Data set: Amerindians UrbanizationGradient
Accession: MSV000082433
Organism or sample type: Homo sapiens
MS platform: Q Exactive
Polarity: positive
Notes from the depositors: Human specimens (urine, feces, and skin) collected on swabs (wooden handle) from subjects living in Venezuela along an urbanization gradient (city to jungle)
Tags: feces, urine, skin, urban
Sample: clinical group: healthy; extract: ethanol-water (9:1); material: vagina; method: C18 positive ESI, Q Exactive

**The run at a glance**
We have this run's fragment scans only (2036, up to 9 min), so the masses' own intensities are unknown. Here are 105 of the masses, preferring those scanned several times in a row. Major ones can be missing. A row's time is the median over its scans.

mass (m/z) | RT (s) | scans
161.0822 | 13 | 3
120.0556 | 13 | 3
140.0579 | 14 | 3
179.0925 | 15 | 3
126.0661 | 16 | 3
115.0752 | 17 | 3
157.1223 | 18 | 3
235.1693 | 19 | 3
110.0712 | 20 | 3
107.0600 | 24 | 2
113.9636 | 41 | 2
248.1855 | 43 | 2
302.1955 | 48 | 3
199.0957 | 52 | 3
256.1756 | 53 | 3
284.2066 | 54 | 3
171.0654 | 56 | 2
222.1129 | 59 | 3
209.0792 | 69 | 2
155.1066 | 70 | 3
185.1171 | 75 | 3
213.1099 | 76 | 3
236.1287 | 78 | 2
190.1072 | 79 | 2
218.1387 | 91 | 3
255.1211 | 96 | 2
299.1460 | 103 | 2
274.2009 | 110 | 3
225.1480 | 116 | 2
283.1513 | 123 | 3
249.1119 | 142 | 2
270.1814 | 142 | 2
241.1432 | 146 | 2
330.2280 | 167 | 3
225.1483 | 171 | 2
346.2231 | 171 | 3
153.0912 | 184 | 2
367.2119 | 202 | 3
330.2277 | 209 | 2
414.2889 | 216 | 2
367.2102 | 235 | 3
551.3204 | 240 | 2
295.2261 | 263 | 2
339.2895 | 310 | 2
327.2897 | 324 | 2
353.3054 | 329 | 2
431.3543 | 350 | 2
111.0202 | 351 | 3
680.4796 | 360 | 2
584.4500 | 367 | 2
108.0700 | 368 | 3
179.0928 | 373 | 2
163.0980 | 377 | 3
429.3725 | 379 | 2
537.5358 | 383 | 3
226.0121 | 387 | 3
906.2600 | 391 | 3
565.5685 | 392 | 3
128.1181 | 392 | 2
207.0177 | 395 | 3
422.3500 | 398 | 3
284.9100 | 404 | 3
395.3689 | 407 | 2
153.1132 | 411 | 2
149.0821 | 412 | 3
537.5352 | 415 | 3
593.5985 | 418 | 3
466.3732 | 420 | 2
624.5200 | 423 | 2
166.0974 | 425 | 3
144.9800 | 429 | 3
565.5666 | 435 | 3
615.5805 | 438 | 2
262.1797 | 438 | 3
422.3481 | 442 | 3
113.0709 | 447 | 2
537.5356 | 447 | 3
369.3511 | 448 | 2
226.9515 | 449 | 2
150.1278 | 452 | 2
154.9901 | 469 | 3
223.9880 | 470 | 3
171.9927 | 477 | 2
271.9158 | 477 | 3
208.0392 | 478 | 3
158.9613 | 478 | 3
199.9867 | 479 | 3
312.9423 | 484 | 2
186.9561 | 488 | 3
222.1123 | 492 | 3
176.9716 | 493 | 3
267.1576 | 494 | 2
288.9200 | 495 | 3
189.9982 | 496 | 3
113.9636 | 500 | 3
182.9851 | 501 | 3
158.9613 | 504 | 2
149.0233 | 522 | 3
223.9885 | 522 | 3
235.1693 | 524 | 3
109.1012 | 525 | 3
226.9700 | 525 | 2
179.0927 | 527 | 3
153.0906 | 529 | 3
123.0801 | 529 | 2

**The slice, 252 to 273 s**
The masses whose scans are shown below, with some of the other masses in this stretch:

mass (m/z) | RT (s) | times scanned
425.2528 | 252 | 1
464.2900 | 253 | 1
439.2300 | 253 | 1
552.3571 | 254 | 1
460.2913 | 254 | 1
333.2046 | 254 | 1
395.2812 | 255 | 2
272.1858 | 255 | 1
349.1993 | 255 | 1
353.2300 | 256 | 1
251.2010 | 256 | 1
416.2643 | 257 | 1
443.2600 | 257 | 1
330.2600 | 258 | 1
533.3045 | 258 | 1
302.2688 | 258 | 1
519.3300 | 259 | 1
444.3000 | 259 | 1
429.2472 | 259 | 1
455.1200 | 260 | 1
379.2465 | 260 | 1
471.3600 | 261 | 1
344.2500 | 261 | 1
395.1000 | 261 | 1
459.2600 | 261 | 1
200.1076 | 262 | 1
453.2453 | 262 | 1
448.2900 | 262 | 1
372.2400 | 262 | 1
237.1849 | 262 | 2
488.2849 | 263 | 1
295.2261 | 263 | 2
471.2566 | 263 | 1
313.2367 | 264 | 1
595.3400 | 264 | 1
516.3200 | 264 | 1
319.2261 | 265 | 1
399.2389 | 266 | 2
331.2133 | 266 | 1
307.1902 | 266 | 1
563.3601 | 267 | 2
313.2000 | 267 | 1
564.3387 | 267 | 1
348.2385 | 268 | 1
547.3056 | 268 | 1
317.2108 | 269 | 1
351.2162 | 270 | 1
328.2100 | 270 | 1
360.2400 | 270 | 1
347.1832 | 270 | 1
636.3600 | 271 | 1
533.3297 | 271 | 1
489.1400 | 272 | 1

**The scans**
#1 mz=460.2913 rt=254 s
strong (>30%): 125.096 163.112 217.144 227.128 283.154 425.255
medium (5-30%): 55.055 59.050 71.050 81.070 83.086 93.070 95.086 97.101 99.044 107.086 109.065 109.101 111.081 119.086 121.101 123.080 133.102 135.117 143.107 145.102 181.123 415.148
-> Likely formula C23H38O8 ([M+NH4]+, ion C23H42NO8+). (p = 0.98).
Peaks: 425.255: C23H37O7+ loss of H2O + NH3; 283.154: C15H23O5+; 227.128: C12H19O4+; 217.144: C11H21O4+; 181.123: C11H17O2+; 163.112: C11H15O+; 145.102: C11H13+; 143.107: C8H15O2+; 135.117: C10H15+; 119.086: C9H11+; 111.081: C7H11O+; 109.101: C8H13+; 109.065: C7H9O+; 107.086: C8H11+; 99.044: C5H7O2+; 97.101: C7H13+; 95.086: C7H11+; 93.070: C7H9+; 83.086: C6H11+; 81.070: C6H9+; 71.050: C4H7O+; 59.050: C3H7O+; 55.055: C4H7+

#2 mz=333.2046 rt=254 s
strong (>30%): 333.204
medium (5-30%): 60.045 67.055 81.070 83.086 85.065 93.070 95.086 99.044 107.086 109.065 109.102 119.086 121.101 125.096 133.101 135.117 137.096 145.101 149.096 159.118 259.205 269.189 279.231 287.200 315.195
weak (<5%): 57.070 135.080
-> Composition C18H30NaO4+; not identified further. Another ion of the same compound would help confirm this. (p = 0.97).
Peaks: 333.204: C18H30NaO4+ precursor; 315.195: C18H28NaO3+ loss of H2O; 287.200: C17H28NaO2+ loss of CH2O2; 269.189: C17H26NaO+ loss of CH2O2 + H2O; 259.205: C18H27O+; 159.118: C12H15+; 149.096: C10H13O+; 145.101: C11H13+; 137.096: C9H13O+; 135.117: C10H15+; 135.080: C9H11O+; 119.086: C9H11+; 109.102: C8H13+; 109.065: C7H9O+; 107.086: C8H11+; 99.044: C5H7O2+; 95.086: C7H11+; 93.070: C7H9+; 85.065: C5H9O+; 83.086: C6H11+; 81.070: C6H9+; 67.055: C5H7+; 57.070: C4H9+

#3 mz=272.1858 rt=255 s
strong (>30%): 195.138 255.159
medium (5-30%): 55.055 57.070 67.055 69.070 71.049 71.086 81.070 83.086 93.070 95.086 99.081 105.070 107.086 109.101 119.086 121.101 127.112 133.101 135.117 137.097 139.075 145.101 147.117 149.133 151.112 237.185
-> Composition C14H26NO4+; not identified further. (p = 0.97).
Peaks: 255.159: C14H23O4+ loss of NH3; 195.138: C12H19O2+ loss of C2H7NO2; 151.112: C10H15O+; 149.133: C11H17+; 147.117: C11H15+; 145.101: C11H13+; 139.075: C8H11O2+; 137.097: C9H13O+; 135.117: C10H15+; 127.112: C8H15O+; 119.086: C9H11+; 109.101: C8H13+; 107.086: C8H11+; 105.070: C8H9+; 99.081: C6H11O+; 95.086: C7H11+; 93.070: C7H9+; 83.086: C6H11+; 81.070: C6H9+; 71.086: C5H11+; 71.049: C4H7O+; 69.070: C5H9+; 67.055: C5H7+; 57.070: C4H9+; 55.055: C4H7+

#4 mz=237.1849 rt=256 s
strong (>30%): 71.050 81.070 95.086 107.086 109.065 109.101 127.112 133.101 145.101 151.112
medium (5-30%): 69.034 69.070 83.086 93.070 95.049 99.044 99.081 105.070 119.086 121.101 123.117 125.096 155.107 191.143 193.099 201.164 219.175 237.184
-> Composition C15H25O2+; not identified further. (p = 1.00).
Peaks: 237.184: C15H25O2+ precursor; 219.175: C15H23O+ loss of H2O; 201.164: C15H21+ loss of 2 H2O; 191.143: C13H19O+ loss of C2H6O; 155.107: C9H15O2+ loss of C6H10; 151.112: C10H15O+ loss of C5H10O; 127.112: C8H15O+; 123.117: C9H15+; 119.086: C9H11+; 109.101: C8H13+; 109.065: C7H9O+; 107.086: C8H11+; 105.070: C8H9+; 99.081: C6H11O+; 99.044: C5H7O2+; 95.086: C7H11+; 95.049: C6H7O+; 93.070: C7H9+; 83.086: C6H11+; 81.070: C6H9+; 71.050: C4H7O+; 69.070: C5H9+; 69.034: C4H5O+

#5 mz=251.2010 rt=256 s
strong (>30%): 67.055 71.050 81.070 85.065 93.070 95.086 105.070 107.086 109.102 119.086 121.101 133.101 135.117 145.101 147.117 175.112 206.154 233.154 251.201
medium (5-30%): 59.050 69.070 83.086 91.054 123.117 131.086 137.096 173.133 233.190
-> Composition C16H27O2+; not identified further. (p = 1.00). Class: Fatty Acyls.
Peaks: 251.201: C16H27O2+ precursor; 233.190: C16H25O+ loss of H2O; 173.133: C13H17+; 147.117: C11H15+; 137.096: C9H13O+; 135.117: C10H15+; 131.086: C10H11+; 123.117: C9H15+; 119.086: C9H11+; 109.102: C8H13+; 107.086: C8H11+; 105.070: C8H9+; 95.086: C7H11+; 93.070: C7H9+; 91.054: C7H7+; 85.065: C5H9O+; 83.086: C6H11+; 81.070: C6H9+; 71.050: C4H7O+; 69.070: C5H9+; 67.055: C5H7+; 59.050: C3H7O+

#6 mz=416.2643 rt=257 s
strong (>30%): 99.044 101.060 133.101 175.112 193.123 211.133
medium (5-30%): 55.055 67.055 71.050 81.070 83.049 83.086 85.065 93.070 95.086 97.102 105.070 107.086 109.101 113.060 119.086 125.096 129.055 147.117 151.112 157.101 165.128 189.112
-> Likely formula C21H34O7 ([M+NH4]+, ion C21H38NO7+). (p = 0.97).
Peaks: 211.133: C12H19O3+; 193.123: C12H17O2+; 189.112: C9H17O4+; 175.112: C12H15O+; 165.128: C11H17O+; 157.101: C12H13+; 151.112: C10H15O+; 147.117: C11H15+; 129.055: C6H9O3+; 119.086: C9H11+; 113.060: C6H9O2+; 109.101: C8H13+; 107.086: C8H11+; 105.070: C8H9+; 101.060: C5H9O2+; 99.044: C5H7O2+; 97.102: C7H13+; 95.086: C7H11+; 93.070: C7H9+; 85.065: C5H9O+; 83.086: C6H11+; 83.049: C5H7O+; 81.070: C6H9+; 71.050: C4H7O+; 67.055: C5H7+; 55.055: C4H7+

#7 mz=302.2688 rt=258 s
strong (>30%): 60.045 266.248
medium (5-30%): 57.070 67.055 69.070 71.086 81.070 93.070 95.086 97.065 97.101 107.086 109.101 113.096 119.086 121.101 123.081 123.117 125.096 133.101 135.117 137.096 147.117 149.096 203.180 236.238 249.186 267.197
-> Likely formula C17H35NO3 ([M+H]+, ion C17H36NO3+). (p = 0.97).
Peaks: 266.248: C17H32NO+ loss of 2 H2O; 236.238: C16H30N+; 203.180: C15H23+; 149.096: C10H13O+; 147.117: C11H15+; 137.096: C9H13O+; 135.117: C10H15+; 123.117: C9H15+; 119.086: C9H11+; 113.096: C7H13O+; 109.101: C8H13+; 107.086: C8H11+; 97.101: C7H13+; 97.065: C6H9O+; 95.086: C7H11+; 93.070: C7H9+; 81.070: C6H9+; 71.086: C5H11+; 69.070: C5H9+; 67.055: C5H7+; 60.045: C2H6NO+; 57.070: C4H9+

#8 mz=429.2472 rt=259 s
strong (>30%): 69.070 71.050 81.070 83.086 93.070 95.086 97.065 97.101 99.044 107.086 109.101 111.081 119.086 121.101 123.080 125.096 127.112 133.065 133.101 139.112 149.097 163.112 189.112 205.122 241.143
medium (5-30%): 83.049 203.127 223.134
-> Composition C22H37O8+; not identified further. (p = 0.98).
Peaks: 241.143: C13H21O4+; 223.134: C13H19O3+; 205.122: C13H17O2+; 203.127: C10H19O4+; 189.112: C9H17O4+; 163.112: C11H15O+; 149.097: C10H13O+; 139.112: C9H15O+; 133.065: C9H9O+; 127.112: C8H15O+; 119.086: C9H11+; 111.081: C7H11O+; 109.101: C8H13+; 107.086: C8H11+; 99.044: C5H7O2+; 97.101: C7H13+; 97.065: C6H9O+; 95.086: C7H11+; 93.070: C7H9+; 83.086: C6H11+; 83.049: C5H7O+; 81.070: C6H9+; 71.050: C4H7O+; 69.070: C5H9+

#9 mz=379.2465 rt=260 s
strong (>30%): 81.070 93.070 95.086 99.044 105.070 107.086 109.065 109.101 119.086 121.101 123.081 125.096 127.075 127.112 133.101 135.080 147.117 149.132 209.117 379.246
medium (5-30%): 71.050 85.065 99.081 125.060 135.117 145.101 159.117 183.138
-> Likely formula C22H34O5 ([M+H]+, ion C22H35O5+). (p = 0.83).
Peaks: 379.246: C22H35O5+ precursor; 209.117: C12H17O3+; 183.138: C11H19O2+; 159.117: C12H15+; 149.132: C11H17+; 147.117: C11H15+; 145.101: C11H13+; 135.117: C10H15+; 135.080: C9H11O+; 127.112: C8H15O+; 127.075: C7H11O2+; 125.060: C7H9O2+; 119.086: C9H11+; 109.101: C8H13+; 109.065: C7H9O+; 107.086: C8H11+; 105.070: C8H9+; 99.081: C6H11O+; 99.044: C5H7O2+; 95.086: C7H11+; 93.070: C7H9+; 85.065: C5H9O+; 81.070: C6H9+; 71.050: C4H7O+

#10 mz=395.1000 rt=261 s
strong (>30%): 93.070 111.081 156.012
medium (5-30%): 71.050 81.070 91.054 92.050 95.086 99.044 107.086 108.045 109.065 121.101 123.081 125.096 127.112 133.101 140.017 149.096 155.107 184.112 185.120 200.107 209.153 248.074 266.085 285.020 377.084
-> Small ions: 107.086 C8H11+, 95.086 C7H11+, 93.070 C7H9+, 92.050 C6H6N+, 91.054 C7H7+, 81.070 C6H9+, 71.050 C4H7O+.

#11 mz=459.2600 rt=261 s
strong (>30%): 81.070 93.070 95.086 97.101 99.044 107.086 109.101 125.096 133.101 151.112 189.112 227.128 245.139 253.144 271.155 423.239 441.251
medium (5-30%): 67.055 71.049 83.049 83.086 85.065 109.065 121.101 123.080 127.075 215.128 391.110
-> Composition C23H39O9+; not identified further. (p = 0.96).
Peaks: 441.251: C23H37O8+ loss of H2O; 423.239: C23H35O7+ loss of 2 H2O; 271.155: C14H23O5+; 253.144: C14H21O4+; 245.139: C12H21O5+; 227.128: C12H19O4+; 215.128: C11H19O4+; 189.112: C9H17O4+; 151.112: C10H15O+; 127.075: C7H11O2+; 109.101: C8H13+; 109.065: C7H9O+; 107.086: C8H11+; 99.044: C5H7O2+; 97.101: C7H13+; 95.086: C7H11+; 93.070: C7H9+; 85.065: C5H9O+; 83.086: C6H11+; 83.049: C5H7O+; 81.070: C6H9+; 71.049: C4H7O+; 67.055: C5H7+

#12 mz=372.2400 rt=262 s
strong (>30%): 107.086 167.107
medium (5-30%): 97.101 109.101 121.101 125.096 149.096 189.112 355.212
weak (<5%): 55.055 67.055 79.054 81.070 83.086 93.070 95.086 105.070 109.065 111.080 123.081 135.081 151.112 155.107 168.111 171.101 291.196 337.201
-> Likely formula C19H30O6 ([M+NH4]+, ion C19H34NO6+). (p = 0.93).
Peaks: 355.212: C19H31O6+ loss of NH3; 189.112: C9H17O4+; 167.107: C10H15O2+; 149.096: C10H13O+; 109.101: C8H13+; 107.086: C8H11+; 97.101: C7H13+; 95.086: C7H11+; 93.070: C7H9+; 81.070: C6H9+; 67.055: C5H7+

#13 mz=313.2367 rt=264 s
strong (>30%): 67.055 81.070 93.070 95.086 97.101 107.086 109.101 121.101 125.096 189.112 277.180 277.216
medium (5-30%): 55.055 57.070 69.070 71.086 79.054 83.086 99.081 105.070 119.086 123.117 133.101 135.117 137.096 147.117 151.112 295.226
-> Likely formula C18H32O4 ([M+H]+, ion C18H33O4+). (p = 0.74).
Peaks: 295.226: C18H31O3+ loss of H2O; 277.216: C18H29O2+ loss of 2 H2O; 189.112: C9H17O4+; 151.112: C10H15O+; 147.117: C11H15+; 137.096: C9H13O+; 135.117: C10H15+; 123.117: C9H15+; 119.086: C9H11+; 109.101: C8H13+; 107.086: C8H11+; 105.070: C8H9+; 99.081: C6H11O+; 97.101: C7H13+; 95.086: C7H11+; 93.070: C7H9+; 83.086: C6H11+; 81.070: C6H9+; 79.054: C6H7+; 71.086: C5H11+; 69.070: C5H9+; 67.055: C5H7+; 57.070: C4H9+; 55.055: C4H7+

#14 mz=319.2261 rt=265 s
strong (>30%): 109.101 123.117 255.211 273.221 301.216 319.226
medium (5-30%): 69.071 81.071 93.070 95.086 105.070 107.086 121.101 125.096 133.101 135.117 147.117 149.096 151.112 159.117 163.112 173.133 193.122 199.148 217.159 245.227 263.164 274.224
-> Composition C20H31O3+; not identified further. (p = 1.00). Class: Prenol lipids.
Peaks: 319.226: C20H31O3+ precursor; 301.216: C20H29O2+ loss of H2O; 273.221: C19H29O+ loss of CH2O2; 263.164: C16H23O3+ loss of C4H8; 255.211: C19H27+ loss of CH2O2 + H2O; 245.227: C18H29+ loss of C2H2O3; 217.159: C15H21O+; 199.148: C15H19+; 193.122: C12H17O2+; 173.133: C13H17+; 163.112: C11H15O+; 159.117: C12H15+; 151.112: C10H15O+; 149.096: C10H13O+; 147.117: C11H15+; 135.117: C10H15+; 123.117: C9H15+; 109.101: C8H13+; 107.086: C8H11+; 105.070: C8H9+; 95.086: C7H11+; 93.070: C7H9+

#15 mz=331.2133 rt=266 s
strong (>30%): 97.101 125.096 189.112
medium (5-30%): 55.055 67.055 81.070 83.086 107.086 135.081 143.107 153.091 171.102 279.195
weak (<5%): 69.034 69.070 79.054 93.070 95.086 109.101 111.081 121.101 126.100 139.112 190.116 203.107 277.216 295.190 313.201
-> Likely formula C17H30O6 ([M+H]+, ion C17H31O6+). (p = 0.98).
Structure candidates for C17H30O6 [M+H]+, most likely first: O=C(O)CCCCCCCOC(=O)CCCCCCCC(=O)O (in silico) (0.10); other (0.90)
Peaks: 189.112: C9H17O4+; 171.102: C9H15O3+; 153.091: C9H13O2+; 143.107: C8H15O2+; 135.081: C9H11O+; 109.101: C8H13+; 107.086: C8H11+; 97.101: C7H13+; 95.086: C7H11+; 93.070: C7H9+; 83.086: C6H11+; 81.070: C6H9+; 69.034: C4H5O+; 67.055: C5H7+; 55.055: C4H7+

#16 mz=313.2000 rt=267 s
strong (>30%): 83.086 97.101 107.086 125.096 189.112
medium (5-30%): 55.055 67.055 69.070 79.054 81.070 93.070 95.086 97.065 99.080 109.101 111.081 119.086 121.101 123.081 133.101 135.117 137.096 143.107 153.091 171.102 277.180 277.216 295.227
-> Tentative composition C17H29O5+. (p = 0.88).
Peaks: 277.180: C17H25O3+ loss of 2 H2O; 189.112: C9H17O4+; 171.102: C9H15O3+; 153.091: C9H13O2+; 143.107: C8H15O2+; 137.096: C9H13O+; 135.117: C10H15+; 119.086: C9H11+; 111.081: C7H11O+; 109.101: C8H13+; 107.086: C8H11+; 99.080: C6H11O+; 97.101: C7H13+; 97.065: C6H9O+; 95.086: C7H11+; 93.070: C7H9+; 83.086: C6H11+; 81.070: C6H9+; 79.054: C6H7+; 69.070: C5H9+; 67.055: C5H7+; 55.055: C4H7+

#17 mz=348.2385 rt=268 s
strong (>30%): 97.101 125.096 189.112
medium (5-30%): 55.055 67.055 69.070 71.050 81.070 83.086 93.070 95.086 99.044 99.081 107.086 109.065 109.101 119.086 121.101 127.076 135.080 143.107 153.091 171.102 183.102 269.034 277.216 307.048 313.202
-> Comes out with scan 15, and the two masses fit one molecule, C17H30O6, as [M+H]+ there and [M+NH4]+ here. The ion is then C17H34NO6+.
Peaks: 313.202: C17H29O5+ loss of H2O + NH3; 189.112: C9H17O4+; 183.102: C10H15O3+; 171.102: C9H15O3+; 153.091: C9H13O2+; 143.107: C8H15O2+; 135.080: C9H11O+; 127.076: C7H11O2+; 119.086: C9H11+; 109.101: C8H13+; 109.065: C7H9O+; 107.086: C8H11+; 99.081: C6H11O+; 99.044: C5H7O2+; 97.101: C7H13+; 95.086: C7H11+; 93.070: C7H9+; 83.086: C6H11+; 81.070: C6H9+; 71.050: C4H7O+; 69.070: C5H9+; 67.055: C5H7+; 55.055: C4H7+

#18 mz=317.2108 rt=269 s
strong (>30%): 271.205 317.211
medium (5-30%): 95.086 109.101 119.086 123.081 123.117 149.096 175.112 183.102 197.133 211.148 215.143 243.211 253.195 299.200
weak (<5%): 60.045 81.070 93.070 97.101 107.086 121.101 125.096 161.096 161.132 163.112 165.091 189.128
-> Composition C20H29O3+; not identified further. (p = 1.00). Class: Prenol lipids.
Peaks: 317.211: C20H29O3+ precursor; 299.200: C20H27O2+ loss of H2O; 271.205: C19H27O+ loss of CH2O2; 253.195: C19H25+ loss of CH2O2 + H2O; 243.211: C18H27+ loss of C2H2O3; 215.143: C15H19O+; 211.148: C16H19+; 197.133: C15H17+; 189.128: C13H17O+; 183.102: C10H15O3+; 175.112: C12H15O+; 165.091: C10H13O2+; 163.112: C11H15O+; 161.132: C12H17+; 161.096: C11H13O+; 149.096: C10H13O+; 123.117: C9H15+; 119.086: C9H11+; 109.101: C8H13+; 107.086: C8H11+; 97.101: C7H13+; 95.086: C7H11+; 93.070: C7H9+; 81.070: C6H9+

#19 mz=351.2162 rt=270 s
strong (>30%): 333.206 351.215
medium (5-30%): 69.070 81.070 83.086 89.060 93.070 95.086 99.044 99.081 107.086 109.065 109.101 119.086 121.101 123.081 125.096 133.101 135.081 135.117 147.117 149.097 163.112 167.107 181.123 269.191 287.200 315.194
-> Composition C20H31O5+; not identified further. (p = 1.00).
Peaks: 351.215: C20H31O5+ precursor; 333.206: C20H29O4+ loss of H2O; 315.194: C20H27O3+ loss of 2 H2O; 287.200: C19H27O2+ loss of CH2O2 + H2O; 269.191: C19H25O+; 181.123: C11H17O2+; 167.107: C10H15O2+; 163.112: C11H15O+; 149.097: C10H13O+; 147.117: C11H15+; 135.117: C10H15+; 135.081: C9H11O+; 119.086: C9H11+; 109.101: C8H13+; 109.065: C7H9O+; 107.086: C8H11+; 99.081: C6H11O+; 99.044: C5H7O2+; 95.086: C7H11+; 93.070: C7H9+; 83.086: C6H11+; 81.070: C6H9+; 69.070: C5H9+

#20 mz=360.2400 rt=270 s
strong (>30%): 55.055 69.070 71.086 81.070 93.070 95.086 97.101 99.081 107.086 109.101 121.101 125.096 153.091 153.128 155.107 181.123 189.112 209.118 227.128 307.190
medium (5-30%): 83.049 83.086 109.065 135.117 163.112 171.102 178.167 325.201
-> Likely formula C18H30O6 ([M+NH4]+, ion C18H34NO6+). (p = 0.98).
Peaks: 325.201: C18H29O5+ loss of H2O + NH3; 307.190: C18H27O4+ loss of 2 H2O + NH3; 227.128: C12H19O4+; 189.112: C9H17O4+; 181.123: C11H17O2+; 171.102: C9H15O3+; 163.112: C11H15O+; 155.107: C9H15O2+; 153.128: C10H17O+; 153.091: C9H13O2+; 135.117: C10H15+; 109.101: C8H13+; 109.065: C7H9O+; 107.086: C8H11+; 99.081: C6H11O+; 97.101: C7H13+; 95.086: C7H11+; 93.070: C7H9+; 83.086: C6H11+; 83.049: C5H7O+; 81.070: C6H9+; 71.086: C5H11+; 69.070: C5H9+; 55.055: C4H7+

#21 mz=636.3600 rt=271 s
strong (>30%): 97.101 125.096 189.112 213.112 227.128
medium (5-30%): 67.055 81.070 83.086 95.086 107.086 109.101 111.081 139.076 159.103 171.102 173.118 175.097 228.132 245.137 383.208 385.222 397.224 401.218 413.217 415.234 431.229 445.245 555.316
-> Likely formula C30H50O13 ([M+NH4]+, ion C30H54NO13+). (p = 0.98).
Peaks: 555.316: C29H47O10+; 445.245: C22H37O9+; 431.229: C21H35O9+; 415.234: C21H35O8+; 413.217: C21H33O8+; 401.218: C20H33O8+; 397.224: C21H33O7+; 385.222: C20H33O7+; 383.208: C20H31O7+; 245.137: C12H21O5+; 227.128: C12H19O4+; 213.112: C11H17O4+; 189.112: C9H17O4+; 175.097: C8H15O4+; 173.118: C9H17O3+; 171.102: C9H15O3+; 159.103: C8H15O3+; 139.076: C8H11O2+; 111.081: C7H11O+; 109.101: C8H13+; 107.086: C8H11+; 97.101: C7H13+; 95.086: C7H11+; 83.086: C6H11+; 81.070: C6H9+; 67.055: C5H7+

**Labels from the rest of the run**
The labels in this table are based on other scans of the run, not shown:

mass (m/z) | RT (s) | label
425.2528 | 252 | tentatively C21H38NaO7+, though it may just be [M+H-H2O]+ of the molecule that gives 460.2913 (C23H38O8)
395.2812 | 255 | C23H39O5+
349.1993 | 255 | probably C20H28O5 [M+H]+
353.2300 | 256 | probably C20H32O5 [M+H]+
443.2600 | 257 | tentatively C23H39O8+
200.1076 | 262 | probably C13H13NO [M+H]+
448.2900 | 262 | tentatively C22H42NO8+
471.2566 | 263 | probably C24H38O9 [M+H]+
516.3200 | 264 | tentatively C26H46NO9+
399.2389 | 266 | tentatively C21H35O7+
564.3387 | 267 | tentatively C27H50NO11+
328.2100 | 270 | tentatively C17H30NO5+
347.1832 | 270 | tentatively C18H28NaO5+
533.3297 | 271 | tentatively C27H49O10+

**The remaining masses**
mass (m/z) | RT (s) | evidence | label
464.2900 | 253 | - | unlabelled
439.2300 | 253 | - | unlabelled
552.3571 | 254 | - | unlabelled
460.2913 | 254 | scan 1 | probably C23H38O8 [M+NH4]+
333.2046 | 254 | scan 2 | probably C18H30NaO4+
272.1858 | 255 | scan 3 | C14H26NO4+
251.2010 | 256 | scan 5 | C16H27O2+
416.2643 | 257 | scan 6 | probably C21H34O7 [M+NH4]+
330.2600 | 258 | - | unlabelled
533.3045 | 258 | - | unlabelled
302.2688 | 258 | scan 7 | probably C17H35NO3 [M+H]+
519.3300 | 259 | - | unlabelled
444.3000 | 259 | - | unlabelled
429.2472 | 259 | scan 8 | C22H37O8+
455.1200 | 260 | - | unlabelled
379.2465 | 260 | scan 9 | probably C22H34O5 [M+H]+
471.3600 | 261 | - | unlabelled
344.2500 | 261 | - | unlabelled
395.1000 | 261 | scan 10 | unlabelled
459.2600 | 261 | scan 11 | C23H39O9+
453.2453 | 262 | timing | probably [M+H-H2O]+ of the molecule that gives 471.2566 (C24H38O9)
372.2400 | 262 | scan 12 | probably C19H30O6 [M+NH4]+
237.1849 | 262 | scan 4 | C15H25O2+
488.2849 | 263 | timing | probably [M+NH4]+ of the molecule that gives 471.2566 (C24H38O9)
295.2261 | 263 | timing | probably [M+H-H2O]+ of the molecule that gives 313.2367 (C18H32O4)
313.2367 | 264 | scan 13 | probably C18H32O4 [M+H]+
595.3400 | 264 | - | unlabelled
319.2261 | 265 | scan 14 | C20H31O3+
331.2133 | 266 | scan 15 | probably C17H30O6 [M+H]+
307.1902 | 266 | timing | probably [M+H-2H2O]+ of the molecule that gives 360.2400 (C18H30O6)
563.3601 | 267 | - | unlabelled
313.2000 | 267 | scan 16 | tentatively C17H29O5+
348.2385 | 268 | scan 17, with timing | probably [M+NH4]+ of the molecule that gives 331.2133 (C17H30O6)
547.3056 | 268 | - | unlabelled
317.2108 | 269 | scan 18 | C20H29O3+
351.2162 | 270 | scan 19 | C20H31O5+
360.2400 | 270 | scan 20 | probably C18H30O6 [M+NH4]+
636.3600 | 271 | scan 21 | probably C30H50O13 [M+NH4]+
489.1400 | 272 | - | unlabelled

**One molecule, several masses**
- At 263 s, 3 masses probably come from one molecule, C24H38O9: 471.2566 [M+H]+, 488.2849 [M+NH4]+ and 453.2453 [M+H-H2O]+.
- At 264 s, 2 masses probably come from one molecule, C18H32O4: 313.2367 [M+H]+ and 295.2261 [M+H-H2O]+.
- At 266 s, 2 masses probably come from one molecule, C17H30O6: 331.2133 [M+H]+ and 348.2385 [M+NH4]+.
- At 270 s, 2 masses probably come from one molecule, C18H30O6: 360.2400 [M+NH4]+ and 307.1902 [M+H-2H2O]+.